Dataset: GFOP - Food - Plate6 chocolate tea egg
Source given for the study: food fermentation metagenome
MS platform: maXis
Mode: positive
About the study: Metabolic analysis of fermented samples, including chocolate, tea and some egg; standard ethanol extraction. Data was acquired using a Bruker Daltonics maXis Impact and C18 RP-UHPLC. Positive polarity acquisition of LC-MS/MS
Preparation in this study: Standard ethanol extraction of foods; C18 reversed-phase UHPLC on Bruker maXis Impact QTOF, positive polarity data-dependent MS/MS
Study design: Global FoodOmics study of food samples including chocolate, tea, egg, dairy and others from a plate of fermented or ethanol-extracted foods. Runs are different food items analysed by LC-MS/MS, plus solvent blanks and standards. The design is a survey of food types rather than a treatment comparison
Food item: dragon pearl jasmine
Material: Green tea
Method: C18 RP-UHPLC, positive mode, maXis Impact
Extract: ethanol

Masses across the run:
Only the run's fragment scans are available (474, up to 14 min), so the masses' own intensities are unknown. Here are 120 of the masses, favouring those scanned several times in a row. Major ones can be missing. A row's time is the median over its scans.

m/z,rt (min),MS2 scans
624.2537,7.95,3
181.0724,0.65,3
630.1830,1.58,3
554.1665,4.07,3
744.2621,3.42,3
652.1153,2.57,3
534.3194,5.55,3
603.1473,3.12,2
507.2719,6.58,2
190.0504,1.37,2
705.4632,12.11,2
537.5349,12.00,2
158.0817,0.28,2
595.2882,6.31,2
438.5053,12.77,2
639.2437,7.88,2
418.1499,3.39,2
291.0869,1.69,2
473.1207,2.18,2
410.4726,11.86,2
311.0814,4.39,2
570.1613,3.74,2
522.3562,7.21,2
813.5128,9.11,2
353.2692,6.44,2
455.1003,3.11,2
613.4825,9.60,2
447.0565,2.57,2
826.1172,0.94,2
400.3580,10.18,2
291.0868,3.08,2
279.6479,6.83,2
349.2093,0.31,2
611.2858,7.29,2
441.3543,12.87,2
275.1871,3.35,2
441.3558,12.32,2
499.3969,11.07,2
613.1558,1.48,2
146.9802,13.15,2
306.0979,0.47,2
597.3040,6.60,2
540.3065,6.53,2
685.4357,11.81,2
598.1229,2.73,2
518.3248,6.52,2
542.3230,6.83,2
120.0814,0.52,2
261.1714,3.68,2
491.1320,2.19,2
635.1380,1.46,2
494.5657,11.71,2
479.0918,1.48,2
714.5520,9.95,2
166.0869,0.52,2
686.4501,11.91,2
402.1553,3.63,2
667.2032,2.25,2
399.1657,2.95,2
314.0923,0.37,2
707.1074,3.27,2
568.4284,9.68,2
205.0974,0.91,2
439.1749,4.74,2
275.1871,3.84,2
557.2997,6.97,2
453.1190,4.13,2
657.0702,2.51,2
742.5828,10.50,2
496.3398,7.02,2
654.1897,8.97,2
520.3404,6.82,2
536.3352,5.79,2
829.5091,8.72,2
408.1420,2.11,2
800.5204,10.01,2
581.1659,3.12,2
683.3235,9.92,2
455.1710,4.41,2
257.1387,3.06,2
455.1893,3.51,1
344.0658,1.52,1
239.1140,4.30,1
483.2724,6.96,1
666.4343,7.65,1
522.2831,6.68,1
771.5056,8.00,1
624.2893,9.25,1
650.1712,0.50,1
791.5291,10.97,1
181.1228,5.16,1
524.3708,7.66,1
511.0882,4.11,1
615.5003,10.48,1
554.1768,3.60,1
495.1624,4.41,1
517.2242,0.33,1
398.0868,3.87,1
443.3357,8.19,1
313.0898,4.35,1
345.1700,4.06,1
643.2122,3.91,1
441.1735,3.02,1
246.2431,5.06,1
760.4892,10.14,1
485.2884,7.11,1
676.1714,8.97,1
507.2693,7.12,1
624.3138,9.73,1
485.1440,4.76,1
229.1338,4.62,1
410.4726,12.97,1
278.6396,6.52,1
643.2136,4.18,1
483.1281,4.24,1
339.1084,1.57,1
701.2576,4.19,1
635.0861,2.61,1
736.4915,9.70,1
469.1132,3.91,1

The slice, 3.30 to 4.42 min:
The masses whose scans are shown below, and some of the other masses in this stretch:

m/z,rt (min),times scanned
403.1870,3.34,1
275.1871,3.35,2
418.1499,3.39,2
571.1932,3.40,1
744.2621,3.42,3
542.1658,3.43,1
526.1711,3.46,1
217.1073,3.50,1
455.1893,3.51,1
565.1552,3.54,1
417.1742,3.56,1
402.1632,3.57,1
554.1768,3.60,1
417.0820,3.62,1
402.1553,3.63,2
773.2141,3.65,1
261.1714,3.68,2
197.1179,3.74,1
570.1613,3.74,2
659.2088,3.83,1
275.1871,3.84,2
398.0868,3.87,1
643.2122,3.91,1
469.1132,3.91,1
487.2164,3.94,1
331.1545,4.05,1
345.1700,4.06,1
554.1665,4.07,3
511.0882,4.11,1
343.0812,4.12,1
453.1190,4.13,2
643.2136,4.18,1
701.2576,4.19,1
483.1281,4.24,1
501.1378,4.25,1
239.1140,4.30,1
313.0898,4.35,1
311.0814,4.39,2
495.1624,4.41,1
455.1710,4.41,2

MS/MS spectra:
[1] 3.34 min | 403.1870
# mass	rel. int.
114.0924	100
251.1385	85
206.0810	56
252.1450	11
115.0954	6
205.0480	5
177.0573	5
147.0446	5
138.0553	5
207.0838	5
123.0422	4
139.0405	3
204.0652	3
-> Tentative composition C21H27N2O6+. Confidence 0.54.
Peaks: 206.0810 C11H12NO3+; 147.0446 C9H7O2+; 138.0553 C7H8NO2+; 114.0924 C6H12NO+

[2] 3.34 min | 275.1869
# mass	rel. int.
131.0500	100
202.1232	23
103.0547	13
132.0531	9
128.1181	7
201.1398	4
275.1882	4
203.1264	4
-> Ion C15H23N4O+, likely [M+H]+ of C15H22N4O; structure open. Confidence 0.96. Likely class: Cinnamic acids and derivatives.
Peaks: 275.1882 precursor; 202.1232 C13H16NO+ (C2H7N3 lost); 201.1398 C13H17N2+ (C2H6N2O lost); 131.0500 C9H7O+; 128.1181 C6H14N3+; 103.0547 C8H7+
Possible structures for C15H22N4O [M+H]+ (probability): CNC(=N)NCCCCNC(=O)C=Cc1ccccc1 (in silico) (0.18); something else (0.82)

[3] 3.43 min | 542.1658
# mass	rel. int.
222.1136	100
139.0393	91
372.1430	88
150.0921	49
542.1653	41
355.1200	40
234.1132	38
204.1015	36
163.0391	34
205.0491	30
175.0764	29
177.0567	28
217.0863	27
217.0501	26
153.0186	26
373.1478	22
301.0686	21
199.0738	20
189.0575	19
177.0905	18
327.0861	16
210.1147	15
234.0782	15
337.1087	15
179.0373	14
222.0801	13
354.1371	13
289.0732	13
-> Ion C27H28NO11+, likely [M+H]+ of C27H27NO11; structure open. Confidence 0.96.
Peaks: 542.1653 precursor; 355.1200 C20H19O6+; 337.1087 C20H17O5+; 327.0861 C18H15O6+; 289.0732 C18H11NO3+•; 234.1132 C13H16NO3+; 222.1136 C12H16NO3+; 217.0863 C13H13O3+; 217.0501 C12H9O4+; 204.1015 C12H14NO2+; 177.0905 C11H13O2+; 175.0764 C11H11O2+; 163.0391 C9H7O3+; 153.0186 C7H5O4+; 150.0921 C9H12NO+; 139.0393 C7H7O3+
Possible structures for C27H27NO11 [M+H]+ (probability): O=C(OC1Cc2c(O)cc(O)c(C3CCCCN3)c2OC1c1cc(O)c(O)c(O)c1)c1cc(O)c(O)c(O)c1 (in silico) (0.13); O=C(OC1Cc2c(cc(O)c(C3CCCCN3)c2O)OC1c1cc(O)c(O)c(O)c1)c1cc(O)c(O)c(O)c1 (in silico) (0.04); something else (0.83)

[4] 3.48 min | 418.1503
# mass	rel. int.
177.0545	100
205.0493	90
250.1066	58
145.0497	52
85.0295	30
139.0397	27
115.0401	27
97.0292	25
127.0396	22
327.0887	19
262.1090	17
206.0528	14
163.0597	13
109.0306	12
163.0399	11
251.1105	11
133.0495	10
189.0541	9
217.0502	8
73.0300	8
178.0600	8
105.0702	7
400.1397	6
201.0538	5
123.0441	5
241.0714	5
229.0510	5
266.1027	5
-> [M+H]+ of C21H23NO8; best candidate, uncertain: CCN1C(=O)CCC1c1c(O)cc(O)c2c1OC(c1cc(O)c(O)c(O)c1)C(O)C2. Confidence 0.67. Likely class: Flavonoids.
Peaks: 400.1397 C21H22NO7+ (H2O lost); 327.0887 C21H13NO3+•; 266.1027 C13H16NO5+; 262.1090 C14H16NO4+; 241.0714 C11H13O6+; 229.0510 C13H9O4+; 217.0502 C12H9O4+; 205.0493 C11H9O4+; 177.0545 C10H9O3+; 163.0597 C6H11O5+; 163.0399 C9H7O3+; 145.0497 C6H9O4+; 139.0397 C7H7O3+; 133.0495 C5H9O4+; 127.0396 C6H7O3+; 123.0441 C7H7O2+; 115.0401 C5H7O3+; 105.0702 C8H9+; 97.0292 C5H5O2+; 85.0295 C4H5O2+
Possible structures for C21H23NO8 [M+H]+ (probability): CCN1C(=O)CCC1c1c(O)cc(O)c2c1OC(c1cc(O)c(O)c(O)c1)C(O)C2 (0.67); something else (0.33)

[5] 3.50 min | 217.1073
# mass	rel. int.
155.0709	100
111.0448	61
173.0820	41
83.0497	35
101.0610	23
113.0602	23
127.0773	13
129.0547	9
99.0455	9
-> [M+H]+ of C10H16O5; best candidate, uncertain: Lactone G (AA-DEG), O=C1CCCCC(=O)OCCOCCO1. Confidence 0.61.
Peaks: 173.0820 C8H13O4+ (C2H4O lost); 155.0709 C8H11O3+ (C2H6O2 lost); 129.0547 C6H9O3+ (C4H8O2 lost); 113.0602 C6H9O2+; 111.0448 C6H7O2+; 101.0610 C5H9O2+; 83.0497 C5H7O+
Possible structures for C10H16O5 [M+H]+ (probability): Lactone G (AA-DEG), O=C1CCCCC(=O)OCCOCCO1 (0.61); something else (0.39)

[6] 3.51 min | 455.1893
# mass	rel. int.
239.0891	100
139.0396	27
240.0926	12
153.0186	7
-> Elutes with scan 5, and together they fit one molecule, C10H16O5, as [M+H]+ there and [2M+Na]+ here. The ion is then C20H32NaO10+.
Peaks: 239.0891 C10H16NaO5+; 153.0186 C7H5O4+; 139.0396 C7H7O3+

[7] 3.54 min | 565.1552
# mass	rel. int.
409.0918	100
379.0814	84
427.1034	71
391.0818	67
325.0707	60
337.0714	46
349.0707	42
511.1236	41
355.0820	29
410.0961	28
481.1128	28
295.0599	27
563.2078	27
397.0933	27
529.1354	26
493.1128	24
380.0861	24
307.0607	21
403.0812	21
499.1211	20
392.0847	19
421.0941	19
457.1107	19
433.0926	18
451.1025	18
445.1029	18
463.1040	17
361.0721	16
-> The ion is C26H29O14+.

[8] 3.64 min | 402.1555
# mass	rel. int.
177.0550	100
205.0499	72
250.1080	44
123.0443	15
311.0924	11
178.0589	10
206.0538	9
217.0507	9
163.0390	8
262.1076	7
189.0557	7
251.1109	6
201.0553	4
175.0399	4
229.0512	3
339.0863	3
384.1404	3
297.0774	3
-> Puerins I-IV, C21H23NO7, [M+H]+, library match (level 2). SMILES c1(O)cc(O)c(C2CCC(=O)N2CC)c2c1CC(O)C(c1ccc(O)c(O)c1)O2. (Flavonoids).
Peaks: 311.0924 C18H15O5+ (C3H9NO2 lost); 262.1076 C14H16NO4+; 250.1080 C13H16NO4+; 205.0499 C11H9O4+; 189.0557 C11H9O3+; 177.0550 C10H9O3+; 175.0399 C10H7O3+; 163.0390 C9H7O3+; 123.0443 C7H7O2+

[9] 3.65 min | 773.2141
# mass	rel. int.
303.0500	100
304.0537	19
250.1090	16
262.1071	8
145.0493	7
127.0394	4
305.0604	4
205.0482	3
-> Tentatively Peruvianoside III, CC1OC(OCC2OC(Oc3c(-c4ccc(O)c(O)c4)oc4cc(O)cc(O)c4c3=O)C(OC3OC(CO)C(O)C(O)C3O)C(O)C2O)C(O)C(O)C1O or a related isomer (C33H40O21, [M+H]+). Confidence 0.52.
Peaks: 303.0500 C15H11O7+; 145.0493 C6H9O4+; 127.0394 C6H7O3+

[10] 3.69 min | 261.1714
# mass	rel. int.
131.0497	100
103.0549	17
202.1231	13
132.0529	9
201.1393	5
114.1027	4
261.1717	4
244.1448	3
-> Ion C14H21N4O+, likely [M+H]+ of C14H20N4O; structure open. Confidence 0.98.
Peaks: 261.1717 precursor; 202.1231 C13H16NO+ (CH5N3 lost); 201.1393 C13H17N2+ (CH4N2O lost); 131.0497 C9H7O+; 114.1027 C5H12N3+; 103.0549 C8H7+
Possible structures for C14H20N4O [M+H]+ (probability): N-[4-(diaminomethylideneamino)butyl]-3-phenylprop-2-enamide, N=C(N)NCCCCNC(=O)C=Cc1ccccc1 (in silico) (0.23); something else (0.77)

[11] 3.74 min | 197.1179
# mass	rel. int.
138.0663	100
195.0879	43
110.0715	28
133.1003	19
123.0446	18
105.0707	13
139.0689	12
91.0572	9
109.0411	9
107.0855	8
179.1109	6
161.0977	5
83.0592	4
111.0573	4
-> The ion is C11H17O3+. This scan alone may not settle the call.

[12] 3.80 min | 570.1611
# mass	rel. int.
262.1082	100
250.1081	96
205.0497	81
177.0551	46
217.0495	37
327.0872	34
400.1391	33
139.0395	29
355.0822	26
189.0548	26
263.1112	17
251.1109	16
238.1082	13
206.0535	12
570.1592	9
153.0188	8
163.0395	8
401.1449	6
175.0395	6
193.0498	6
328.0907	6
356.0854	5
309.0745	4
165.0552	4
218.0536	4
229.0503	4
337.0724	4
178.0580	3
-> Level 2: Purines V-VIII gallate | C28H27NO12 | [M+H]+ | CCN1C(=O)CCC1c1c(O)cc(O)c2c1OC(c1cc(O)c(O)c(O)c1)C(OC(=O)c1cc(O)c(O)c(O)c1)C2.
Peaks: 570.1592 precursor; 400.1391 C21H22NO7+; 355.0822 C19H15O7+; 327.0872 C18H15O6+; 262.1082 C14H16NO4+; 250.1081 C13H16NO4+; 238.1082 C12H16NO4+; 217.0495 C12H9O4+; 205.0497 C11H9O4+; 193.0498 C10H9O4+; 189.0548 C11H9O3+; 177.0551 C10H9O3+; 175.0395 C10H7O3+; 165.0552 C9H9O3+; 163.0395 C9H7O3+; 153.0188 C7H5O4+; 139.0395 C7H7O3+

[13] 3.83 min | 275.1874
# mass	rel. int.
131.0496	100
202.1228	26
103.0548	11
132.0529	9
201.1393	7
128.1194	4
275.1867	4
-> Ion C15H23N4O+, likely [M+H]+ of C15H22N4O; structure open. Confidence 0.90. Likely class: Cinnamic acids and derivatives.
Peaks: 275.1867 precursor; 202.1228 C13H16NO+ (C2H7N3 lost); 201.1393 C13H17N2+ (C2H6N2O lost); 131.0496 C9H7O+; 128.1194 C6H14N3+; 103.0548 C8H7+
Possible structures for C15H22N4O [M+H]+ (probability): CNC(=N)NCCCCNC(=O)C=Cc1ccccc1 (in silico) (0.19); something else (0.81)

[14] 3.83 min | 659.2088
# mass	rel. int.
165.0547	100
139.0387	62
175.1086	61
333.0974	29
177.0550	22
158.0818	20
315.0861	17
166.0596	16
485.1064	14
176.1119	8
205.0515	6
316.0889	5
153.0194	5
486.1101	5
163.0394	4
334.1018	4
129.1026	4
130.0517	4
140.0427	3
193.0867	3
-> Tentative composition C31H35N2O14+. Confidence 0.74.
Peaks: 485.1064 C19H21N2O13+; 333.0974 C17H17O7+; 315.0861 C17H15O6+; 177.0550 C10H9O3+; 175.1086 C7H15N2O3+; 165.0547 C9H9O3+; 163.0394 C9H7O3+; 158.0818 C7H12NO3+; 153.0194 C7H5O4+; 139.0387 C7H7O3+; 129.1026 C6H13N2O+

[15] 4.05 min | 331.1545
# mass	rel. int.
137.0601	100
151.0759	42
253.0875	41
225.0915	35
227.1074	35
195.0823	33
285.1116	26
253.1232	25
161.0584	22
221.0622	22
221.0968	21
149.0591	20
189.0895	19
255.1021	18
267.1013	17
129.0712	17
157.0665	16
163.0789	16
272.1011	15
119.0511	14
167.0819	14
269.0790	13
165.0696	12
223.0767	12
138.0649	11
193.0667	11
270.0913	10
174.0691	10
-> Ion C19H23O5+, likely [M+H]+ of C19H22O5; structure open. Confidence 0.98.
Peaks: 267.1013 C17H15O3+; 255.1021 C16H15O3+ (C3H8O2 lost); 253.1232 C17H17O2+ (C2H6O3 lost); 253.0875 C16H13O3+; 227.1074 C15H15O2+; 225.0915 C15H13O2+; 221.0968 C16H13O+; 165.0696 C13H9+; 151.0759 C9H11O2+; 137.0601 C8H9O2+; 129.0712 C10H9+

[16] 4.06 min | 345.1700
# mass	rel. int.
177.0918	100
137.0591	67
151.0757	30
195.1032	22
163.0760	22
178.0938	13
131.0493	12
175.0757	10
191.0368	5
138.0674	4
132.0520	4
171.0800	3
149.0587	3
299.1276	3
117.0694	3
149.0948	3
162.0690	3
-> Ion C20H25O5+, likely [M+H]+ of C20H24O5; structure open. Confidence 0.92.
Peaks: 177.0918 C11H13O2+; 175.0757 C11H11O2+; 163.0760 C10H11O2+; 151.0757 C9H11O2+; 137.0591 C8H9O2+; 131.0493 C9H7O+

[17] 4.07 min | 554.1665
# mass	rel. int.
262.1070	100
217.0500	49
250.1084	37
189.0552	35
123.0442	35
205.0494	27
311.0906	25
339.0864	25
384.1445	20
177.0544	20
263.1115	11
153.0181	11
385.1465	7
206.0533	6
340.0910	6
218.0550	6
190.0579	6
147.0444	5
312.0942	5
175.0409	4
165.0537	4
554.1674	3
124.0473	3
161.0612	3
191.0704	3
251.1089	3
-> The ion is C28H28NO11+. Confidence 0.99.
Peaks: 554.1674 precursor; 384.1445 C21H22NO6+; 339.0864 C19H15O6+; 250.1084 C13H16NO4+; 217.0500 C12H9O4+; 205.0494 C11H9O4+; 189.0552 C11H9O3+; 177.0544 C10H9O3+; 153.0181 C7H5O4+; 147.0444 C9H7O2+; 123.0442 C7H7O2+

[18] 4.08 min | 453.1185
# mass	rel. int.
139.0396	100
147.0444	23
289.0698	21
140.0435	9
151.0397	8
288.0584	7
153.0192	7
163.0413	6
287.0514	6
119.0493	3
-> Tentatively Epigallocatechin 3-O-p-coumarate, O=C(C=Cc1ccc(O)cc1)OC1Cc2c(O)cc(O)cc2OC1c1cc(O)c(O)c(O)c1 or a related isomer (C24H20O9, [M+H]+). Confidence 0.52. Likely class: Flavonoids.
Peaks: 153.0192 C7H5O4+; 151.0397 C8H7O3+; 147.0444 C9H7O2+; 139.0396 C7H7O3+
Possible structures for C24H20O9 [M+H]+ (probability): Epigallocatechin 3-O-p-coumarate, O=C(C=Cc1ccc(O)cc1)OC1Cc2c(O)cc(O)cc2OC1c1cc(O)c(O)c(O)c1 (0.38); something else (0.62)

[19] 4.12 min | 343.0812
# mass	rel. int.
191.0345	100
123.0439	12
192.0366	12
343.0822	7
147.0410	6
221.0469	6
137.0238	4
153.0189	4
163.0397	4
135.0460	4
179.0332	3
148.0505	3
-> Ion C18H15O7+, likely [M+H]+ of C18H14O7; structure open. Confidence 1.00. Likely class: Flavonoids.
Peaks: 343.0822 precursor; 191.0345 C10H7O4+; 153.0189 C7H5O4+; 137.0238 C7H5O3+; 123.0439 C7H7O2+
Possible structures for C18H14O7 [M+H]+ (probability): O=c1ccc2c(O)cc3c(c2o1)CC(O)C(c1ccc(O)c(O)c1)O3 (0.14); Phyllocoumarin, O=c1ccc2c3c(c(O)cc2o1)CC(O)C(c1ccc(O)c(O)c1)O3 (0.10); something else (0.76)

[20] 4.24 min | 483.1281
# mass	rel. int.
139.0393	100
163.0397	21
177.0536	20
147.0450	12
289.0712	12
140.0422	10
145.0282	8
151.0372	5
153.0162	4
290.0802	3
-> Tentatively Epigallocatechin-3-O-ferulate, COc1cc(C=CC(=O)OC2Cc3c(O)cc(O)cc3OC2c2cc(O)c(O)c(O)c2)ccc1O or a related isomer (C25H22O10, [M+H]+). Confidence 0.52. Likely class: Flavonoids.
Peaks: 289.0712 C15H13O6+; 163.0397 C9H7O3+; 147.0450 C9H7O2+; 145.0282 C9H5O2+; 139.0393 C7H7O3+
Possible structures for C25H22O10 [M+H]+ (probability): Epigallocatechin-3-O-ferulate, COc1cc(C=CC(=O)OC2Cc3c(O)cc(O)cc3OC2c2cc(O)c(O)c(O)c2)ccc1O (0.36); something else (0.64)

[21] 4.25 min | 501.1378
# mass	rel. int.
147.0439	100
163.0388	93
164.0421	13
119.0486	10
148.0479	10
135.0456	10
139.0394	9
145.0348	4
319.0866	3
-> Ion C25H25O11+, likely [M+H]+ of C25H24O11; structure open. Confidence 0.99. Likely class: Organooxygen compounds.
Peaks: 163.0388 C9H7O3+; 147.0439 C9H7O2+; 139.0394 C7H7O3+; 119.0486 C8H7O+
Possible structures for C25H24O11 [M+H]+ (probability): O=C(C=Cc1ccc(O)c(O)c1)OC1CC(O)(C(=O)O)CC(O)C1OC(=O)C=Cc1ccc(O)cc1 (0.06); O=C(C=Cc1cccc(O)c1)OC1CC(O)(C(=O)O)CC(O)C1OC(=O)C=Cc1ccc(O)c(O)c1 (0.06); something else (0.88)

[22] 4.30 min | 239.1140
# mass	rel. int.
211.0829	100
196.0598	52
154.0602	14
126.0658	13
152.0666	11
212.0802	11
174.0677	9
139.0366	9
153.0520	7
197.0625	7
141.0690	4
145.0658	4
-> Tentative composition C10H15N4O3+. This spectrum alone may not be enough to confirm it. Confidence 0.77.
Peaks: 211.0829 C8H11N4O3+ (C2H4 lost); 196.0598 C7H8N4O3+•; 126.0658 C5H8N3O+
Possible structures for C10H14N4O3 [M+H]+ (probability): 8-Ethoxycaffeine, CCOc1nc2c(c(=O)n(C)c(=O)n2C)n1C (0.48); something else (0.52)

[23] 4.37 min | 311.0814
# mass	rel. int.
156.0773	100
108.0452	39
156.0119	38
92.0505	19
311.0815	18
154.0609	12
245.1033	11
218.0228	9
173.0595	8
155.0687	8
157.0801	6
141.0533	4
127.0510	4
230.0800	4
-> [M+H]+ of C12H14N4O4S, probably Sulfadimethoxine, COc1cc(NS(=O)(=O)c2ccc(N)cc2)nc(OC)n1. Confidence 0.79.
Peaks: 311.0815 precursor; 245.1033 C12H13N4O2+ (H2O2S lost); 218.0228 C6H8N3O4S+ (C6H7N lost); 156.0773 C6H10N3O2+; 156.0119 C6H6NO2S+; 154.0609 C6H8N3O2+; 127.0510 C5H7N2O2+; 108.0452 C6H6NO+; 92.0505 C6H6N+
Possible structures for C12H14N4O4S [M+H]+ (probability): Sulfadimethoxine, COc1cc(NS(=O)(=O)c2ccc(N)cc2)nc(OC)n1 (0.79); sulphamoprine, COc1cc(OC)nc(NS(=O)(=O)c2ccc(N)cc2)n1 (0.09); Sulfadoxine, COc1ncnc(NS(=O)(=O)c2ccc(N)cc2)c1OC (0.05); something else (0.07)

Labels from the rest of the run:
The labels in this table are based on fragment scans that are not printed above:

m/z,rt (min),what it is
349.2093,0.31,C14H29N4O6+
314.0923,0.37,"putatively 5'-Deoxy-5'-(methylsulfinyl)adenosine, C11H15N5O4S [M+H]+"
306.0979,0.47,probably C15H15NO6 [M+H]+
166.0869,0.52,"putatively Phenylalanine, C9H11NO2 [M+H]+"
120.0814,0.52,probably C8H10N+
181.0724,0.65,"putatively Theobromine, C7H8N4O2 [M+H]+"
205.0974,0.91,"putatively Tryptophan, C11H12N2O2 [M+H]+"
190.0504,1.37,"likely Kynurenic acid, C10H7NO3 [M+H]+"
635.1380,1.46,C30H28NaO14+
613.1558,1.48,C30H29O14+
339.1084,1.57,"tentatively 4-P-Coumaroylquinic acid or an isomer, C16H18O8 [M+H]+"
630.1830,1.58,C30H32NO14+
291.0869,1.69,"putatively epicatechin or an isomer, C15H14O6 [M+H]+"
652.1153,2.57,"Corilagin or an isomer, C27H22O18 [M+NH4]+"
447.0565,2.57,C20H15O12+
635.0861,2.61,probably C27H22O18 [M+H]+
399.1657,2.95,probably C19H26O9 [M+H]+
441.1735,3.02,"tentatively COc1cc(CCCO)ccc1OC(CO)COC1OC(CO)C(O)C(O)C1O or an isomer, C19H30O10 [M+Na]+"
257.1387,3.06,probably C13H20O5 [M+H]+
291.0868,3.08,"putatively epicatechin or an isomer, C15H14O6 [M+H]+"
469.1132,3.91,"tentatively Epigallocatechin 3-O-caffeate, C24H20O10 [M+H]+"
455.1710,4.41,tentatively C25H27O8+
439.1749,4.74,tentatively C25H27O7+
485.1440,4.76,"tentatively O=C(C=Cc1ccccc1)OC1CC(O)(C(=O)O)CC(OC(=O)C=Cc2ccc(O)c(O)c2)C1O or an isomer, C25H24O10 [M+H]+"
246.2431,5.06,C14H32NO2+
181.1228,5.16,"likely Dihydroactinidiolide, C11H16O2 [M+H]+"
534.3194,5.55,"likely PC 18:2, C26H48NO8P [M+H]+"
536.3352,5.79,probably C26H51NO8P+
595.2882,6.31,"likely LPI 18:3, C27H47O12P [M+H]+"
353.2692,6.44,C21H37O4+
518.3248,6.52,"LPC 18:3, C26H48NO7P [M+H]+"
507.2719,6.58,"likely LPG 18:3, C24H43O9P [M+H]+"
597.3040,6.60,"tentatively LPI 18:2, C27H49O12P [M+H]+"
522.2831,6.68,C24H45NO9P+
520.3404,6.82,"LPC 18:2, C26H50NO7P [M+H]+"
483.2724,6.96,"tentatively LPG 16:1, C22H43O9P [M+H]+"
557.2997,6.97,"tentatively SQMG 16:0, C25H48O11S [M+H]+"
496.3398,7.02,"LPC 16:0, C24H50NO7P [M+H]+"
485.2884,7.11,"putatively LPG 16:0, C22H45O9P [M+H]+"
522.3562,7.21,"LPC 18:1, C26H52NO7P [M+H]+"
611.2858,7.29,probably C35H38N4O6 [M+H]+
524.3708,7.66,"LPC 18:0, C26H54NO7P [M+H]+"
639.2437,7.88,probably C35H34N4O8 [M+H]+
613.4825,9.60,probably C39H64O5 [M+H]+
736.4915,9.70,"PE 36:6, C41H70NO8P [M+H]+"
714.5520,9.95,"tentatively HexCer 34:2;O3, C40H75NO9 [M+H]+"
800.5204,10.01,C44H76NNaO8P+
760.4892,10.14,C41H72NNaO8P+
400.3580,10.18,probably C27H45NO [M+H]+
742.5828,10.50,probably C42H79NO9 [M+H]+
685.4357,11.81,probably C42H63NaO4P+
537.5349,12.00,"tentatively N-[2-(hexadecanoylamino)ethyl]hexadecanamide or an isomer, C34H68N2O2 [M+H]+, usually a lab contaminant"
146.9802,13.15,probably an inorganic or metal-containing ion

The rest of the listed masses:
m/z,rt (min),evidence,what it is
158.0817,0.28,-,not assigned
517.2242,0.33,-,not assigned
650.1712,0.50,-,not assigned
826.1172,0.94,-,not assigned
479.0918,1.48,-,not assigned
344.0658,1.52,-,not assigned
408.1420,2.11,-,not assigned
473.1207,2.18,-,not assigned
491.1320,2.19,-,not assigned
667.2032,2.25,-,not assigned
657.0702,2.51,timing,probably [M+Na]+ of the molecule that gives 652.1153 (Corilagin or an isomer)
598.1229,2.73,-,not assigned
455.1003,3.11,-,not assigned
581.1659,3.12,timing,probably [2M+H]+ of the molecule that gives 291.0868 (putatively epicatechin or an isomer)
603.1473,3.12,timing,probably [2M+Na]+ of the molecule that gives 291.0868 (putatively epicatechin or an isomer)
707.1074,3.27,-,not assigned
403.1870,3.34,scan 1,tentatively C21H27N2O6+
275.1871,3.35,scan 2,probably C15H22N4O [M+H]+
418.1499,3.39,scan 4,"tentatively CCN1C(=O)CCC1c1c(O)cc(O)c2c1OC(c1cc(O)c(O)c(O)c1)C(O)C2, C21H23NO8 [M+H]+"
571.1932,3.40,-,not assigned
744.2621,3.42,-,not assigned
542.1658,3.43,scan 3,probably C27H27NO11 [M+H]+
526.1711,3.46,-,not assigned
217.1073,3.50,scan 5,"tentatively Lactone G (AA-DEG), C10H16O5 [M+H]+, usually a lab contaminant"
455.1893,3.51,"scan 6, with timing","probably [2M+Na]+ of the molecule that gives 217.1073 (tentatively Lactone G (AA-DEG)), usually a lab contaminant"
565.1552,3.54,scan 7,probably C26H29O14+
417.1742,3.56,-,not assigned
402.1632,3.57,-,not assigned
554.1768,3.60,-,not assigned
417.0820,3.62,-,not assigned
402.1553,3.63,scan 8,"putatively Puerins I-IV, C21H23NO7 [M+H]+"
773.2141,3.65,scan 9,"tentatively Peruvianoside III or an isomer, C33H40O21 [M+H]+"
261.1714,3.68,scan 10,probably C14H20N4O [M+H]+
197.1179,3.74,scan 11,probably C11H17O3+
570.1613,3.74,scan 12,"putatively Purines V-VIII gallate, C28H27NO12 [M+H]+"
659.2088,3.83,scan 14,tentatively C31H35N2O14+
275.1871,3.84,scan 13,probably C15H22N4O [M+H]+
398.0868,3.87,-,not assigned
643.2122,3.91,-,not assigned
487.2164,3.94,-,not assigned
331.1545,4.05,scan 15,probably C19H22O5 [M+H]+
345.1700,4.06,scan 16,probably C20H24O5 [M+H]+
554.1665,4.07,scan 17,C28H28NO11+
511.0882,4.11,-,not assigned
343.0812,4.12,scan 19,probably C18H14O7 [M+H]+
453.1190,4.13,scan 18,"tentatively Epigallocatechin 3-O-p-coumarate or an isomer, C24H20O9 [M+H]+"
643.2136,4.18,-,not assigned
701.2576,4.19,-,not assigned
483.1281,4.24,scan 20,"tentatively Epigallocatechin-3-O-ferulate or an isomer, C25H22O10 [M+H]+"
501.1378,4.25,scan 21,probably C25H24O11 [M+H]+
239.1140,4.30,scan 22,tentatively C10H15N4O3+
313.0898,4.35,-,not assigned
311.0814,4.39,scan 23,"likely Sulfadimethoxine, C12H14N4O4S [M+H]+, often an added standard"
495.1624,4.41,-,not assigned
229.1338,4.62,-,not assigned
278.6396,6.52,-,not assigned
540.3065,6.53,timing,probably [M+Na]+ of the molecule that gives 518.3248 (LPC 18:3)
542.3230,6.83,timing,probably [M+Na]+ of the molecule that gives 520.3404 (LPC 18:2)
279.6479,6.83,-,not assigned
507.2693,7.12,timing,probably [M+Na]+ of the molecule that gives 485.2884 (putatively LPG 16:0)
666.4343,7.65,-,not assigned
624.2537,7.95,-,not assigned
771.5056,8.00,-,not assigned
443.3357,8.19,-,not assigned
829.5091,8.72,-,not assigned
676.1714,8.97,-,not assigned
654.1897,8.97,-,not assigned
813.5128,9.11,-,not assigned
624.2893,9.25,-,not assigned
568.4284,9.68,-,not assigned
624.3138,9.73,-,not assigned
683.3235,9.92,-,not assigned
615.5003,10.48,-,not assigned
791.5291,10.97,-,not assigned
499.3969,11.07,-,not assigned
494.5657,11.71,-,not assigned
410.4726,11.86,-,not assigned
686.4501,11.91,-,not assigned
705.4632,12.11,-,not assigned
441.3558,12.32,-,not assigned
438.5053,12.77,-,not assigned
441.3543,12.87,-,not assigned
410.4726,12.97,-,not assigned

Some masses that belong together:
- At 2.57 min, 2 masses probably come from one molecule, Corilagin or an isomer (C27H22O18): 652.1153 [M+NH4]+ and 657.0702 [M+Na]+.
- At 3.08 min, 3 masses probably come from one molecule, putatively epicatechin or an isomer (C15H14O6): 291.0868 [M+H]+, 581.1659 [2M+H]+ and 603.1473 [2M+Na]+.
- At 3.50 min, 2 masses probably come from one molecule, tentatively Lactone G (AA-DEG) (C10H16O5), usually a lab contaminant: 217.1073 [M+H]+ and 455.1893 [2M+Na]+.
- At 6.52 min, 2 masses probably come from one molecule, LPC 18:3 (C26H48NO7P): 518.3248 [M+H]+ and 540.3065 [M+Na]+.
- At 6.82 min, 2 masses probably come from one molecule, LPC 18:2 (C26H50NO7P): 520.3404 [M+H]+ and 542.3230 [M+Na]+.
- At 7.11 min, 2 masses probably come from one molecule, putatively LPG 16:0 (C22H45O9P): 485.2884 [M+H]+ and 507.2693 [M+Na]+.